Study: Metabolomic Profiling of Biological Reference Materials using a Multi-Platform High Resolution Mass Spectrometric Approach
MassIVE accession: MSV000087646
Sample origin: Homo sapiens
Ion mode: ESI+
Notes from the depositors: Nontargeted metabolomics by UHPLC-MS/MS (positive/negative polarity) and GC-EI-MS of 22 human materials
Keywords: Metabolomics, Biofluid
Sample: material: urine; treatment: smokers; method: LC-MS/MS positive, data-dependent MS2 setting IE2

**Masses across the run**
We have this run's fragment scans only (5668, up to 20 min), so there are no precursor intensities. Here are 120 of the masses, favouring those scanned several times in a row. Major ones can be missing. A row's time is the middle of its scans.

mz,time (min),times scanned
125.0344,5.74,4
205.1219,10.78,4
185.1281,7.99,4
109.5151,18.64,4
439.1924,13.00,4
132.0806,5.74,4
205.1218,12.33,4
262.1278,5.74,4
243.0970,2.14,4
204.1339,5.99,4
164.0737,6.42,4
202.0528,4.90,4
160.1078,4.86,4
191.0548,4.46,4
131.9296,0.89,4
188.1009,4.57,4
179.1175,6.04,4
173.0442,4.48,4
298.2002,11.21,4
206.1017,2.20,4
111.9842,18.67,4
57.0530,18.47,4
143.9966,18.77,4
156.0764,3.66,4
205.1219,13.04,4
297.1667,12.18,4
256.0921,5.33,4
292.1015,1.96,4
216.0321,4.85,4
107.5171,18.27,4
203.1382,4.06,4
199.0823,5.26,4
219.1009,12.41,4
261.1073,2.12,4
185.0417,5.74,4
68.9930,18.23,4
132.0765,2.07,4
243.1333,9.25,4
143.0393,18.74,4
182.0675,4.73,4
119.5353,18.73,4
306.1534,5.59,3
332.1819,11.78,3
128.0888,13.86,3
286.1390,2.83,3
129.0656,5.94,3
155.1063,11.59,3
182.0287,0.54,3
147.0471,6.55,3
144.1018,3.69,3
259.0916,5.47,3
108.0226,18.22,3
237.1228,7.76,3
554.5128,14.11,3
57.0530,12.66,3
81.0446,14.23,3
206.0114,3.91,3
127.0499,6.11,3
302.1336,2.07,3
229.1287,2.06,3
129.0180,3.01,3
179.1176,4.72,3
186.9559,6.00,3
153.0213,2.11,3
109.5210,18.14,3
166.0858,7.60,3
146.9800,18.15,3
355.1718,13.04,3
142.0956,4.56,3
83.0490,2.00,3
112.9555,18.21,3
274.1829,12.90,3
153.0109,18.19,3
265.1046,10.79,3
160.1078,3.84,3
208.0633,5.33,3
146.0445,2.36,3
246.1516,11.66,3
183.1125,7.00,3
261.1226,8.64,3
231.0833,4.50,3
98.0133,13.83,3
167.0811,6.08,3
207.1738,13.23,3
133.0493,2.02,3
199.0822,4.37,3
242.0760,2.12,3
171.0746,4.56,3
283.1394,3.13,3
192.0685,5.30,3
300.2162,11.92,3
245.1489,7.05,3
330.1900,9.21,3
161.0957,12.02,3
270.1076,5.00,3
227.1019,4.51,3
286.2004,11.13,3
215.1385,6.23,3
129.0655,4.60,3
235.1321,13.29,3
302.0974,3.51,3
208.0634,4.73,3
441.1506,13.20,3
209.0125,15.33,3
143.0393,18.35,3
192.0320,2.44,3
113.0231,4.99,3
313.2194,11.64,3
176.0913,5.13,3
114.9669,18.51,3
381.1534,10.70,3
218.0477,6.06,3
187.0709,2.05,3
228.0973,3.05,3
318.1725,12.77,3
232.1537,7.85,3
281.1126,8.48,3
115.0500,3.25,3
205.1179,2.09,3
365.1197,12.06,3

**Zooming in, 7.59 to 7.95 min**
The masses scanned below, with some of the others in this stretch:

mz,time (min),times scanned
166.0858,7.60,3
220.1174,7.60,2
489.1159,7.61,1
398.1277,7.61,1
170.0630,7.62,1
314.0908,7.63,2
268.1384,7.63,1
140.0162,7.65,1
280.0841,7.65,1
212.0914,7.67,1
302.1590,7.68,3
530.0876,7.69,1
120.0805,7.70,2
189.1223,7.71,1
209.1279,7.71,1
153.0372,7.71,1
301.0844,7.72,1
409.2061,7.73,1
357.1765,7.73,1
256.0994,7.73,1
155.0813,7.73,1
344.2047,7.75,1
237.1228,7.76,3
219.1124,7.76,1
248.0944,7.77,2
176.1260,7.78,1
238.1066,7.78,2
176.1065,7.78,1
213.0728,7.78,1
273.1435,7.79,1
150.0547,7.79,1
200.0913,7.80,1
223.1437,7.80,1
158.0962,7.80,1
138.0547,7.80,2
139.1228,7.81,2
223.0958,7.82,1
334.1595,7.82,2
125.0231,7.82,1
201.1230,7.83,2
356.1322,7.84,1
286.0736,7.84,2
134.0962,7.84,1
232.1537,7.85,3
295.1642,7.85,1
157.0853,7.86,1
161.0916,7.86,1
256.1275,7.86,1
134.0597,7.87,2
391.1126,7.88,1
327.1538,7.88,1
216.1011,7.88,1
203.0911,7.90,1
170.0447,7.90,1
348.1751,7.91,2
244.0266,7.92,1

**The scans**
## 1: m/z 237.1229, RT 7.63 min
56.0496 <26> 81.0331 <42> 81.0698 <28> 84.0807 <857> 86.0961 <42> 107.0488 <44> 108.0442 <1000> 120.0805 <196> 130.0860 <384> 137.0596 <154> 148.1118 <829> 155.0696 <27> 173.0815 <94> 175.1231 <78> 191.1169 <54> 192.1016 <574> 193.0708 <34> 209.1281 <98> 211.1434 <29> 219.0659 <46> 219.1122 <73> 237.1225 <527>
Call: The ion is C12H17N2O3+. (p = 0.97).
Assigned peaks: 81.0331 = C5H5O+; 84.0807 = C5H10N+; 86.0961 = C5H12N+; 107.0488 = C7H7O+; 108.0442 = C6H6NO+; 120.0805 = C8H10N+; 130.0860 = C6H12NO2+; 137.0596 = C8H9O2+; 148.1118 = C10H14N+ loss of C2H3NO3; 175.1231 = C11H15N2+ loss of CH2O3; 191.1169 = C11H15N2O+ loss of CH2O2; 192.1016 = C11H14NO2+ loss of CH3NO; 209.1281 = C11H17N2O2+ loss of CO; 219.1122 = C12H15N2O2+ loss of H2O; 237.1225 = precursor

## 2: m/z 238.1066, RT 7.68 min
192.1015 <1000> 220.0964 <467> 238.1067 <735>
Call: Likely formula C12H15NO4 ([M+H]+, ion C12H16NO4+). (p = 0.90).
Chance of each structure for C12H15NO4 [M+H]+: Salsoline-1-carboxylate, COc1cc2c(cc1O)CCNC2(C)C(=O)O 0.07; CC(C(=O)O)N1C(=O)C2C3CCC(C3)C2C1=O 0.04; not listed 0.89
Assigned peaks: 192.1015 = C11H14NO2+ loss of CH2O2; 220.0964 = C12H14NO3+ loss of H2O; 238.1067 = precursor

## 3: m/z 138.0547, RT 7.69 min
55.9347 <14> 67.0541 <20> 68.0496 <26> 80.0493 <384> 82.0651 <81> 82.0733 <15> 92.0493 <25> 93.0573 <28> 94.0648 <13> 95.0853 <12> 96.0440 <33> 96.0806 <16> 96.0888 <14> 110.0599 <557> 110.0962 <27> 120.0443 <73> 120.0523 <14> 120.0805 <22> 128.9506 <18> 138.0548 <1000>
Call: The ion is C7H8NO2+. (p = 0.94).
Assigned peaks: 68.0496 = C4H6N+ loss of C3H2O2; 80.0493 = C5H6N+ loss of C2H2O2; 82.0651 = C5H8N+ loss of C2O2; 92.0493 = C6H6N+ loss of CH2O2; 96.0440 = C5H6NO+ loss of C2H2O; 110.0599 = C6H8NO+ loss of CO; 120.0443 = C7H6NO+ loss of H2O; 138.0548 = precursor

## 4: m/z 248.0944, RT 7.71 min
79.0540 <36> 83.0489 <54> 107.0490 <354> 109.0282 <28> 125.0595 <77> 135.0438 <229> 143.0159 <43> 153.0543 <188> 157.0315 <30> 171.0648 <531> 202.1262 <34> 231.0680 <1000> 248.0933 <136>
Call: The ion is C10H18NO4S+. (p = 0.99).
Assigned peaks: 83.0489 = C5H7O+; 107.0490 = C7H7O+; 125.0595 = C7H9O2+; 135.0438 = C8H7O2+; 143.0159 = C6H7O2S+; 153.0543 = C8H9O3+; 171.0648 = C8H11O4+ loss of C2H7NS; 231.0680 = C10H15O4S+ loss of NH3; 248.0933 = precursor

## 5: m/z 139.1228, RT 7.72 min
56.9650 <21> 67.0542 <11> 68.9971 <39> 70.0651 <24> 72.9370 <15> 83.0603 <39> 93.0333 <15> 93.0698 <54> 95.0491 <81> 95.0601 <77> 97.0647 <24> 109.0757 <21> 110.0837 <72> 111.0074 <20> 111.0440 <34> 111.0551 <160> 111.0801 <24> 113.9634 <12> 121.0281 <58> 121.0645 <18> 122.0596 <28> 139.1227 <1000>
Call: Ion formula probably C8H15N2+.

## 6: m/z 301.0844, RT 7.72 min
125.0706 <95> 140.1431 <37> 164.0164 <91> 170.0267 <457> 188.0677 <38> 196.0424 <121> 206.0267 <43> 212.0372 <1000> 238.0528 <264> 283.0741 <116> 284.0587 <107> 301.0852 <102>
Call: Likely formula C12H16N2O5S ([M+H]+, ion C12H17N2O5S+). (p = 0.71). Likely class: Carboxylic acids and derivatives.
Assigned peaks: 125.0706 = C6H9N2O+; 164.0164 = C8H6NOS+; 170.0267 = C7H8NO2S+; 196.0424 = C9H10NO2S+; 206.0267 = C10H8NO2S+; 212.0372 = C9H10NO3S+ loss of C3H7NO2; 238.0528 = C11H12NO3S+ loss of CH5NO2; 283.0741 = C12H15N2O4S+ loss of H2O; 284.0587 = C12H14NO5S+ loss of NH3; 301.0852 = precursor

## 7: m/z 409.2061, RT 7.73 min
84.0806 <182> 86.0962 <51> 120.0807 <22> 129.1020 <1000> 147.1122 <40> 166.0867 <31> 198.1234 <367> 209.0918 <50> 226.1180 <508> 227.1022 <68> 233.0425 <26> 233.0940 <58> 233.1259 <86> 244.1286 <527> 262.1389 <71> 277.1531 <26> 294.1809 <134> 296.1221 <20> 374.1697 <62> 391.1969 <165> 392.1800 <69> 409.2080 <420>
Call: Tentatively Asp-Lys-Phe, NCCCCC(NC(=O)C(N)CC(=O)O)C(=O)NC(Cc1ccccc1)C(=O)O or a related isomer (C19H28N4O6, [M+H]+). (p = 0.56). Likely class: Polypeptides.
Assigned peaks: 84.0806 = C5H10N+; 86.0962 = C5H12N+; 129.1020 = C6H13N2O+; 147.1122 = C6H15N2O2+; 198.1234 = C9H16N3O2+; 209.0918 = C10H13N2O3+; 226.1180 = C10H16N3O3+; 227.1022 = C10H15N2O4+; 244.1286 = C10H18N3O4+; 262.1389 = C10H20N3O5+; 294.1809 = C15H24N3O3+; 374.1697 = C19H24N3O5+ loss of H2O + NH3; 391.1969 = C19H27N4O5+ loss of H2O; 392.1800 = C19H26N3O6+ loss of NH3; 409.2080 = precursor

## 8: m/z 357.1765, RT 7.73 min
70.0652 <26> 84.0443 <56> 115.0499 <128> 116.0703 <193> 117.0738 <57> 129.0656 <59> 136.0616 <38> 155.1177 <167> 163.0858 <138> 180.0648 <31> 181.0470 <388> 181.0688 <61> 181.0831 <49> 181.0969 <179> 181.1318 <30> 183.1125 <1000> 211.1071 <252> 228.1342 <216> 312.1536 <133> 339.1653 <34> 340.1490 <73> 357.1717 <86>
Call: Ion formula probably C15H25N4O6+. (p = 0.81).
Assigned peaks: 84.0443 = C4H6NO+; 115.0499 = C4H7N2O2+; 116.0703 = C5H10NO2+; 129.0656 = C5H9N2O2+; 155.1177 = C8H15N2O+; 163.0858 = C9H11N2O+; 181.0470 = C7H7N3O3+•; 181.0969 = C9H13N2O2+; 183.1125 = C9H15N2O2+; 211.1071 = C10H15N2O3+; 228.1342 = C10H18N3O3+; 340.1490 = C15H22N3O6+ loss of NH3

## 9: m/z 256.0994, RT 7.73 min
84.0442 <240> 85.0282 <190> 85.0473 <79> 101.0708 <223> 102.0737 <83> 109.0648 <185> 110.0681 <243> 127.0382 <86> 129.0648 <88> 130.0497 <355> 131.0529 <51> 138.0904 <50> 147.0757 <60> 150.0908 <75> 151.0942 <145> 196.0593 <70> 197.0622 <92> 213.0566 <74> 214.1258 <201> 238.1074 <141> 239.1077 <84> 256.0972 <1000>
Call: By mass alone: 150.0908 C9H12NO+, 147.0757 C5H11N2O3+, 130.0497 C5H8NO3+, 109.0648 C7H9O+, 85.0282 C4H5O2+, 84.0442 C4H6NO+.

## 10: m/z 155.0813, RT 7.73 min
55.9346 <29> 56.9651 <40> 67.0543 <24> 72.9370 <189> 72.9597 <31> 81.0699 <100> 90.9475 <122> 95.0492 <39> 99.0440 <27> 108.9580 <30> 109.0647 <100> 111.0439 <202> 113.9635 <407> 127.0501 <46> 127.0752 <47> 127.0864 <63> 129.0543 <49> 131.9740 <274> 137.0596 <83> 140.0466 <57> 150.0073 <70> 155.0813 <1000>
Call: The ion is C7H11N2O2+. This scan alone may not settle the call.

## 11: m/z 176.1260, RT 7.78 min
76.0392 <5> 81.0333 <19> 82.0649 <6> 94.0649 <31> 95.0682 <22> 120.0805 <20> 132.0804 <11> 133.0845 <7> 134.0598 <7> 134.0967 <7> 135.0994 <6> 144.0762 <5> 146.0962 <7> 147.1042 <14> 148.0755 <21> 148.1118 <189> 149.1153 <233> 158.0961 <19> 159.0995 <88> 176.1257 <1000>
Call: The ion is C11H15N2+. What was isolated is the M+1 isotope of that ion.

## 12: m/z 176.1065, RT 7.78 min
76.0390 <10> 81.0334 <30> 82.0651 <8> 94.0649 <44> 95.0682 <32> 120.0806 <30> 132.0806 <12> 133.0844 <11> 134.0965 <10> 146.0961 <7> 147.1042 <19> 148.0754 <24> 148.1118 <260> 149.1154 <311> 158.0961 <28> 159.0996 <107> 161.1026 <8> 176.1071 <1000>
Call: Likely formula C11H13NO ([M+H]+, ion C11H14NO+).

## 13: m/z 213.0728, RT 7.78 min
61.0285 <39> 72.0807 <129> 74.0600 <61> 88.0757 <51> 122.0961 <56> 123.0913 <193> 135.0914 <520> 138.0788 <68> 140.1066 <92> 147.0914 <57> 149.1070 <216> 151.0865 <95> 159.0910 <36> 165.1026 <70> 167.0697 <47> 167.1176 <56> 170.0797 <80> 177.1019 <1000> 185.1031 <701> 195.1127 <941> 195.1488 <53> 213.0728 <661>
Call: The ion is C8H14NaO5+. Another ion of the same compound would help confirm this.

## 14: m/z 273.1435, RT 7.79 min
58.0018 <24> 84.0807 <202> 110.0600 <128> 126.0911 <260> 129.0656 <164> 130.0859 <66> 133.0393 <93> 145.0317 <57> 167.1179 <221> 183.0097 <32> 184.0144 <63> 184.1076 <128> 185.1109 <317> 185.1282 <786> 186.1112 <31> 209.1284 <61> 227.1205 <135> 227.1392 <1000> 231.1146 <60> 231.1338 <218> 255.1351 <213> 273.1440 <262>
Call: Likely formula C12H20N2O5 ([M+H]+, ion C12H21N2O5+). (p = 0.81). Likely class: Carboxylic acids and derivatives.
Assigned peaks: 84.0807 = C5H10N+; 110.0600 = C6H8NO+; 126.0911 = C7H12NO+; 129.0656 = C5H9N2O2+; 130.0859 = C6H12NO2+; 133.0393 = C7H5N2O+; 167.1179 = C9H15N2O+; 185.1282 = C9H17N2O2+ loss of C3H4O3; 209.1284 = C11H17N2O2+ loss of CH2O2 + H2O; 227.1392 = C11H19N2O3+ loss of CH2O2; 231.1338 = C10H19N2O4+ loss of C2H2O; 273.1440 = precursor

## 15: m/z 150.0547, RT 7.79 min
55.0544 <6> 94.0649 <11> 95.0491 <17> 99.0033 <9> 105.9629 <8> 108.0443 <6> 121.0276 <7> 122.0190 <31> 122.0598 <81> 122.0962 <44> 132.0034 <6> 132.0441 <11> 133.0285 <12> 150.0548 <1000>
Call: The ion is C8H8NO2+. (p = 1.00).
Assigned peaks: 94.0649 = C6H8N+ loss of C2O2; 95.0491 = C6H7O+ loss of C2HNO; 108.0443 = C6H6NO+ loss of C2H2O; 121.0276 = C7H5O2+ loss of CH3N; 122.0598 = C7H8NO+ loss of CO; 132.0441 = C8H6NO+ loss of H2O; 133.0285 = C8H5O2+ loss of NH3; 150.0548 = precursor

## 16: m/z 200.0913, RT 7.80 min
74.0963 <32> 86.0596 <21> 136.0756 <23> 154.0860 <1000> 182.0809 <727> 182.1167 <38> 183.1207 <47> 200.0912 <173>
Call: The ion is C9H14NO4+. (p = 0.95). Likely class: Carboxylic acids and derivatives. This scan alone may not settle the call.
Chance of each structure for C9H13NO4 [M+H]+: 1-butanoyl-5-oxopyrrolidine-2-carboxylic acid, CCCC(=O)N1C(=O)CCC1C(=O)O 0.16; 1-(2-methylpropanoyl)-5-oxopyrrolidine-2-carboxylic acid, CC(C)C(=O)N1C(=O)CCC1C(=O)O 0.08; 1-(2-oxobutanoyl)pyrrolidine-2-carboxylic acid, CCC(=O)C(=O)N1CCCC1C(=O)O 0.06; 1-(4-oxobutanoyl)pyrrolidine-2-carboxylic acid, O=CCCC(=O)N1CCCC1C(=O)O 0.03; not listed 0.67
Assigned peaks: 154.0860 = C8H12NO2+ loss of CH2O2; 182.0809 = C9H12NO3+ loss of H2O; 200.0912 = precursor

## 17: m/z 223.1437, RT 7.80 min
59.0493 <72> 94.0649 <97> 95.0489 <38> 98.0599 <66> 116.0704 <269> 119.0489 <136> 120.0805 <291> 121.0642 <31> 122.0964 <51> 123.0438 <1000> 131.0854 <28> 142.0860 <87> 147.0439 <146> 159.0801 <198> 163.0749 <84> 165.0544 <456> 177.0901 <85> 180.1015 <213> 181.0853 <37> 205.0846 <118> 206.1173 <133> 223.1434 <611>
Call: The ion is C12H19N2O2+. (p = 0.98).
Assigned peaks: 59.0493 = C3H7O+; 94.0649 = C6H8N+; 98.0599 = C5H8NO+; 116.0704 = C5H10NO2+; 119.0489 = C8H7O+; 120.0805 = C8H10N+; 122.0964 = C8H12N+; 123.0438 = C7H7O2+; 142.0860 = C7H12NO2+ loss of C5H7N; 159.0801 = C11H11O+; 163.0749 = C10H11O2+ loss of C2H8N2; 177.0901 = C11H13O2+ loss of CH6N2; 180.1015 = C10H14NO2+ loss of C2H5N; 206.1173 = C12H16NO2+ loss of NH3; 223.1434 = precursor

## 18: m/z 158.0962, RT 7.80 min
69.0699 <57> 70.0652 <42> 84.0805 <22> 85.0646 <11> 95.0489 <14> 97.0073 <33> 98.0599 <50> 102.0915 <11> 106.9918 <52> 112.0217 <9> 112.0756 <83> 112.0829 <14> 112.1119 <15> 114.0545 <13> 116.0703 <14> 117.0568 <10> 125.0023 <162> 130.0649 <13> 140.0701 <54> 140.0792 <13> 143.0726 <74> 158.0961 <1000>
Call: Ion formula probably C11H12N+.

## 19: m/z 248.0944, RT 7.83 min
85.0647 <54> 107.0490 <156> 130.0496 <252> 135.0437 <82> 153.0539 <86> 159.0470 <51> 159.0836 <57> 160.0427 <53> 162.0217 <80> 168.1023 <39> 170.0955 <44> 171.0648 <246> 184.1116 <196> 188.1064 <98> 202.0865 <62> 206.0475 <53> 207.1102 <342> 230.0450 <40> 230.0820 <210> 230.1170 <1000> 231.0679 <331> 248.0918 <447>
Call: The ion is C10H18NO4S+. This scan alone may not settle the call.

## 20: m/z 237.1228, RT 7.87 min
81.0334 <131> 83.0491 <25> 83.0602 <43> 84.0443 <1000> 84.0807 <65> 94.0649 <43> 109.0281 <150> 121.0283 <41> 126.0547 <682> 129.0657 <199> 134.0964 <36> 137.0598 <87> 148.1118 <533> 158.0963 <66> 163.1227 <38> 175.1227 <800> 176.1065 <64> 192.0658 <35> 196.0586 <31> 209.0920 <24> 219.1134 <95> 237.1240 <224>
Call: The ion is C12H17N2O3+. (p = 1.00).
Assigned peaks: 81.0334 = C5H5O+; 83.0602 = C4H7N2+; 84.0443 = C4H6NO+; 84.0807 = C5H10N+; 94.0649 = C6H8N+; 109.0281 = C6H5O2+; 121.0283 = C7H5O2+; 126.0547 = C6H8NO2+; 129.0657 = C5H9N2O2+; 137.0598 = C8H9O2+; 148.1118 = C10H14N+ loss of C2H3NO3; 158.0963 = C11H12N+ loss of CH5NO3; 175.1227 = C11H15N2+ loss of CH2O3; 176.1065 = C11H14NO+ loss of CH3NO2; 219.1134 = C12H15N2O2+ loss of H2O; 237.1240 = precursor

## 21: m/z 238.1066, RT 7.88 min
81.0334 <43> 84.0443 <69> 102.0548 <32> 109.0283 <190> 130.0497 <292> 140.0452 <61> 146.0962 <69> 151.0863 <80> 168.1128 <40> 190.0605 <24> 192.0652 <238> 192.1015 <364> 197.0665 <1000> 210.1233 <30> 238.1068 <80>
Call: The ion is C12H16NO4+. (p = 0.99). Likely class: Carboxylic acids and derivatives.
Assigned peaks: 81.0334 = C5H5O+; 84.0443 = C4H6NO+; 109.0283 = C6H5O2+; 130.0497 = C5H8NO3+; 146.0962 = C10H12N+ loss of C2H4O4; 192.0652 = C10H10NO3+ loss of C2H6O; 192.1015 = C11H14NO2+ loss of CH2O2; 238.1068 = precursor

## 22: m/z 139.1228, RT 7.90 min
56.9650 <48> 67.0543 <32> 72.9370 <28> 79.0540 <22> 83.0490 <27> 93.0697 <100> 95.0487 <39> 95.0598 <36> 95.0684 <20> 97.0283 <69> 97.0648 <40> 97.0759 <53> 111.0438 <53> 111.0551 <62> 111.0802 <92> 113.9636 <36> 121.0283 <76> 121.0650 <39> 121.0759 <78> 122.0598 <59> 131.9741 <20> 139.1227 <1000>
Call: Ion formula probably C8H15N2+.

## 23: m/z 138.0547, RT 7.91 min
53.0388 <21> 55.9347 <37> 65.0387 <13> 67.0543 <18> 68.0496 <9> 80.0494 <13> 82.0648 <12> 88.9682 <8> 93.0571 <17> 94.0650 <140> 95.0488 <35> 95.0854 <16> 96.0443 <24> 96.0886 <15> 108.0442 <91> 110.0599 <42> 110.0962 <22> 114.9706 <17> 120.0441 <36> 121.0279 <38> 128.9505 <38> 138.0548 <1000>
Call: The ion is C7H8NO2+. (p = 1.00).
Assigned peaks: 53.0388 = C4H5+ loss of C3H3NO2; 65.0387 = C5H5+ loss of C2H3NO2; 67.0543 = C5H7+ loss of C2HNO2; 68.0496 = C4H6N+ loss of C3H2O2; 80.0494 = C5H6N+ loss of C2H2O2; 82.0648 = C5H8N+ loss of C2O2; 93.0571 = C6H7N+•; 94.0650 = C6H8N+ loss of CO2; 95.0488 = C6H7O+ loss of HNCO; 96.0443 = C5H6NO+ loss of C2H2O; 108.0442 = C6H6NO+ loss of CH2O; 110.0599 = C6H8NO+ loss of CO; 120.0441 = C7H6NO+ loss of H2O; 121.0279 = C7H5O2+ loss of NH3; 138.0548 = precursor

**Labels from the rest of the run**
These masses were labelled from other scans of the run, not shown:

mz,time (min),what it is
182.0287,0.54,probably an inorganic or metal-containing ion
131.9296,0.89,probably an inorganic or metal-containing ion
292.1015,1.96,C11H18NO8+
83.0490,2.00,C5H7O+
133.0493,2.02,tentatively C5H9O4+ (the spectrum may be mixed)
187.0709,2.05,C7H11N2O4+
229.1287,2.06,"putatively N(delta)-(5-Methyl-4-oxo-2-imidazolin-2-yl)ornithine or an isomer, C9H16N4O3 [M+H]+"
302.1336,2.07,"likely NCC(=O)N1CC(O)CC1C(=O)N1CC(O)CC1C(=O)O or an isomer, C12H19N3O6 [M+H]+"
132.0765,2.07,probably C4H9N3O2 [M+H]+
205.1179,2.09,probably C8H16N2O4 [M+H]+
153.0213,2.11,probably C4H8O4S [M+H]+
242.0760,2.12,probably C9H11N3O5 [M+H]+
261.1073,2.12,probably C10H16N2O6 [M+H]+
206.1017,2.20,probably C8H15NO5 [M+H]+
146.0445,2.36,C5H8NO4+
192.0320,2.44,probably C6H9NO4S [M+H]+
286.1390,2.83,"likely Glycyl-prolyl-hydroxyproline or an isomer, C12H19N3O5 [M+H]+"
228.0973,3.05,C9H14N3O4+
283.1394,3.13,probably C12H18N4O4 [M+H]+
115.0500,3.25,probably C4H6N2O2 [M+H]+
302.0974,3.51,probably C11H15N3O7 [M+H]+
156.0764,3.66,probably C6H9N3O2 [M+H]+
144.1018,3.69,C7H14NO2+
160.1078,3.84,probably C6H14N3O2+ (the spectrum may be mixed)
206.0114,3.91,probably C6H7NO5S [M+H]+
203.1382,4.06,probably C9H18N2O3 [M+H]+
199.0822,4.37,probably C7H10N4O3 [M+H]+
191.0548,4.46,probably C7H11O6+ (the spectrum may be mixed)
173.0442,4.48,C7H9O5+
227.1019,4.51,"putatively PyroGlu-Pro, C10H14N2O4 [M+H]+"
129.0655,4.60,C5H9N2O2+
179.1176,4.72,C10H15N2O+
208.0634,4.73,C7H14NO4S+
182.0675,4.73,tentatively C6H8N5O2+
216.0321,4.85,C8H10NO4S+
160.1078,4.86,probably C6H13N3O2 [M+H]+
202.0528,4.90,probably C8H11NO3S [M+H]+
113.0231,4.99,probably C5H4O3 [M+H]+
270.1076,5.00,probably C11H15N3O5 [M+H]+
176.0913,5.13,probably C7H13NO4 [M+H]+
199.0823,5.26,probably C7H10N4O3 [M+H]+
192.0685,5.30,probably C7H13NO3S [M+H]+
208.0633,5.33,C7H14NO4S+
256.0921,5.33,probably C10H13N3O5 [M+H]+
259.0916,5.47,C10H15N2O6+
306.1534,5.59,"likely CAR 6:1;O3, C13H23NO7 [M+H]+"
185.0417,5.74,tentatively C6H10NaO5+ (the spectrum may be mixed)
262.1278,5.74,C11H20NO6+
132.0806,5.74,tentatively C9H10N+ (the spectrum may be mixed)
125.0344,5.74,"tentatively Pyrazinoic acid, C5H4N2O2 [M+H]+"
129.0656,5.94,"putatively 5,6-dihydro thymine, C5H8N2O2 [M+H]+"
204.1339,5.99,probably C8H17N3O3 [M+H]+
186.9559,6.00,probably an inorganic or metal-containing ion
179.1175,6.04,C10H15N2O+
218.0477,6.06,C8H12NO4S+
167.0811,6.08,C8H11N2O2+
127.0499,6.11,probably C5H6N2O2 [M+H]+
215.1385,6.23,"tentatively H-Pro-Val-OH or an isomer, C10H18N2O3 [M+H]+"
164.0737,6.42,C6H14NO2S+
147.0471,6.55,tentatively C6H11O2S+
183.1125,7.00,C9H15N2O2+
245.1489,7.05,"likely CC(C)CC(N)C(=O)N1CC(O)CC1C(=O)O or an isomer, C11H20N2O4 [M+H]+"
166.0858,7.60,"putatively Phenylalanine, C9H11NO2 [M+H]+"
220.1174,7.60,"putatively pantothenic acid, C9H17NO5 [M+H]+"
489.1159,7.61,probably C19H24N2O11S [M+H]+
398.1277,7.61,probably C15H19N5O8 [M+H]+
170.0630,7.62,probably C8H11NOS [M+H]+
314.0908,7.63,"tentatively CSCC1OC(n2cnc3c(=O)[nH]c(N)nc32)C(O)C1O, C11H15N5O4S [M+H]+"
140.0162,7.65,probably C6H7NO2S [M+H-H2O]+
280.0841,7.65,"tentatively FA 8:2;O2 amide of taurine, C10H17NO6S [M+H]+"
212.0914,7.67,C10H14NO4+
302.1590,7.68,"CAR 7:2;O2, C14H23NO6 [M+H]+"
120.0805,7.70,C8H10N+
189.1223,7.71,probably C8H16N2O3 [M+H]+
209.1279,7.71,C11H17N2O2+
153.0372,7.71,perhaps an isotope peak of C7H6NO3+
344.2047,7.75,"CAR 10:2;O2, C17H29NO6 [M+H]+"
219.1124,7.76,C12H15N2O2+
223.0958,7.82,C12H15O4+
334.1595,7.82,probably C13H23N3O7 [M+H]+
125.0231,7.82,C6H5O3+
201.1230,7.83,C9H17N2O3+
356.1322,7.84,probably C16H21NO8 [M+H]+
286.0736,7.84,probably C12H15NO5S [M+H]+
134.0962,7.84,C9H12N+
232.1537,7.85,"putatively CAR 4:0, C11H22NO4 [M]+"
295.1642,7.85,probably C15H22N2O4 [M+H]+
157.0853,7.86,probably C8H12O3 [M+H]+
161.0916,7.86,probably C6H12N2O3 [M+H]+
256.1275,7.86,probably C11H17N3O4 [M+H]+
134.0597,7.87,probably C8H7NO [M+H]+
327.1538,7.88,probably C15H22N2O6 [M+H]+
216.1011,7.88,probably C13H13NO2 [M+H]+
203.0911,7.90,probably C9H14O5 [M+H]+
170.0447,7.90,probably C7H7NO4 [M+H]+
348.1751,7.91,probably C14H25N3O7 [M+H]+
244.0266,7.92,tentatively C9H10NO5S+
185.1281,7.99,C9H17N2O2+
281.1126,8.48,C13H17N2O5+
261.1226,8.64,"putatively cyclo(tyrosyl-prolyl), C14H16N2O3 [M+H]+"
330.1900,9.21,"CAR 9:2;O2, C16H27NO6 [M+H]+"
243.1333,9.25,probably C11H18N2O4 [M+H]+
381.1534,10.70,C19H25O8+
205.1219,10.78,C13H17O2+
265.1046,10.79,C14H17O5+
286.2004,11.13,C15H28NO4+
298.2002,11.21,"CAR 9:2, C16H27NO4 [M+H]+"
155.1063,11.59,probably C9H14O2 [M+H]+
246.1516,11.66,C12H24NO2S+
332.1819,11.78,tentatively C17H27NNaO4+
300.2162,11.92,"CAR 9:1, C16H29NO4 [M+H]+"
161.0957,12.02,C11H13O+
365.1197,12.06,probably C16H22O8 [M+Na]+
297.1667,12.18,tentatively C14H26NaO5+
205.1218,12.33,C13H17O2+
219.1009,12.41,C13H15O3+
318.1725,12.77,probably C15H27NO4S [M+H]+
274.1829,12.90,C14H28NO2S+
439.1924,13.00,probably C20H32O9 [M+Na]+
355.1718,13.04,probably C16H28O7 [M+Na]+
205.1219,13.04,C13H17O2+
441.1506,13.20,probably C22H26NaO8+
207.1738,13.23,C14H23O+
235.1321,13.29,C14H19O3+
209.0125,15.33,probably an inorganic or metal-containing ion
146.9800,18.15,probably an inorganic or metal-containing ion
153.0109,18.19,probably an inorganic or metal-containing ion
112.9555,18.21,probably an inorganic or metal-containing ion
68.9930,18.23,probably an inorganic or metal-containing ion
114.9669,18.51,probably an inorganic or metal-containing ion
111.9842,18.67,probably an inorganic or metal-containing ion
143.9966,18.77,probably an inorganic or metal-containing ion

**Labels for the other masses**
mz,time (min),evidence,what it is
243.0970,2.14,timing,probably [M+H-H2O]+ of the molecule that gives 261.1073 (C10H16N2O6)
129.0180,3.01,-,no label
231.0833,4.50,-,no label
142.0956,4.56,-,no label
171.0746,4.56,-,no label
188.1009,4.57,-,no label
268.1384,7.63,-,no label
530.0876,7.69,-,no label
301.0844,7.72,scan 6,probably C12H16N2O5S [M+H]+
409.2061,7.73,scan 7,"tentatively Asp-Lys-Phe or an isomer, C19H28N4O6 [M+H]+"
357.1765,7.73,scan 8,tentatively C15H25N4O6+
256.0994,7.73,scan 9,no label
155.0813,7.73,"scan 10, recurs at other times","probably C7H11N2O2+ (perhaps background, or a peak's tail)"
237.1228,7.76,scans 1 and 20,C12H17N2O3+
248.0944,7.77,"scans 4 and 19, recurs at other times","C10H18NO4S+ (perhaps background, or a peak's tail)"
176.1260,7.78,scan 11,perhaps an isotope peak of C11H15N2+
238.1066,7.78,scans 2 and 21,probably C12H15NO4 [M+H]+
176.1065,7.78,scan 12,probably C11H13NO [M+H]+
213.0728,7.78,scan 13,probably C8H14NaO5+
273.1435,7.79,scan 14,probably C12H20N2O5 [M+H]+
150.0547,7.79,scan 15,C8H8NO2+
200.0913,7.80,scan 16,probably C9H14NO4+
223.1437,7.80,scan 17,C12H19N2O2+
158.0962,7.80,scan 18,tentatively C11H12N+
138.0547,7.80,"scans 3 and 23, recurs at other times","C7H8NO2+ (perhaps background, or a peak's tail)"
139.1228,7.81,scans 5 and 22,tentatively C8H15N2+
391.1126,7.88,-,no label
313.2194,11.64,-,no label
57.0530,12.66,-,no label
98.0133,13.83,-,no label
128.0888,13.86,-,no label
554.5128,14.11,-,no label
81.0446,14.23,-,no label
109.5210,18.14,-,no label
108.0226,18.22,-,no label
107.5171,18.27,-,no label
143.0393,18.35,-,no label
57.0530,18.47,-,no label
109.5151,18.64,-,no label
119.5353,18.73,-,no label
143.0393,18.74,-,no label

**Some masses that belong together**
- At 2.12 min, 2 masses probably come from one molecule, C10H16N2O6: 261.1073 [M+H]+ and 243.0970 [M+H-H2O]+.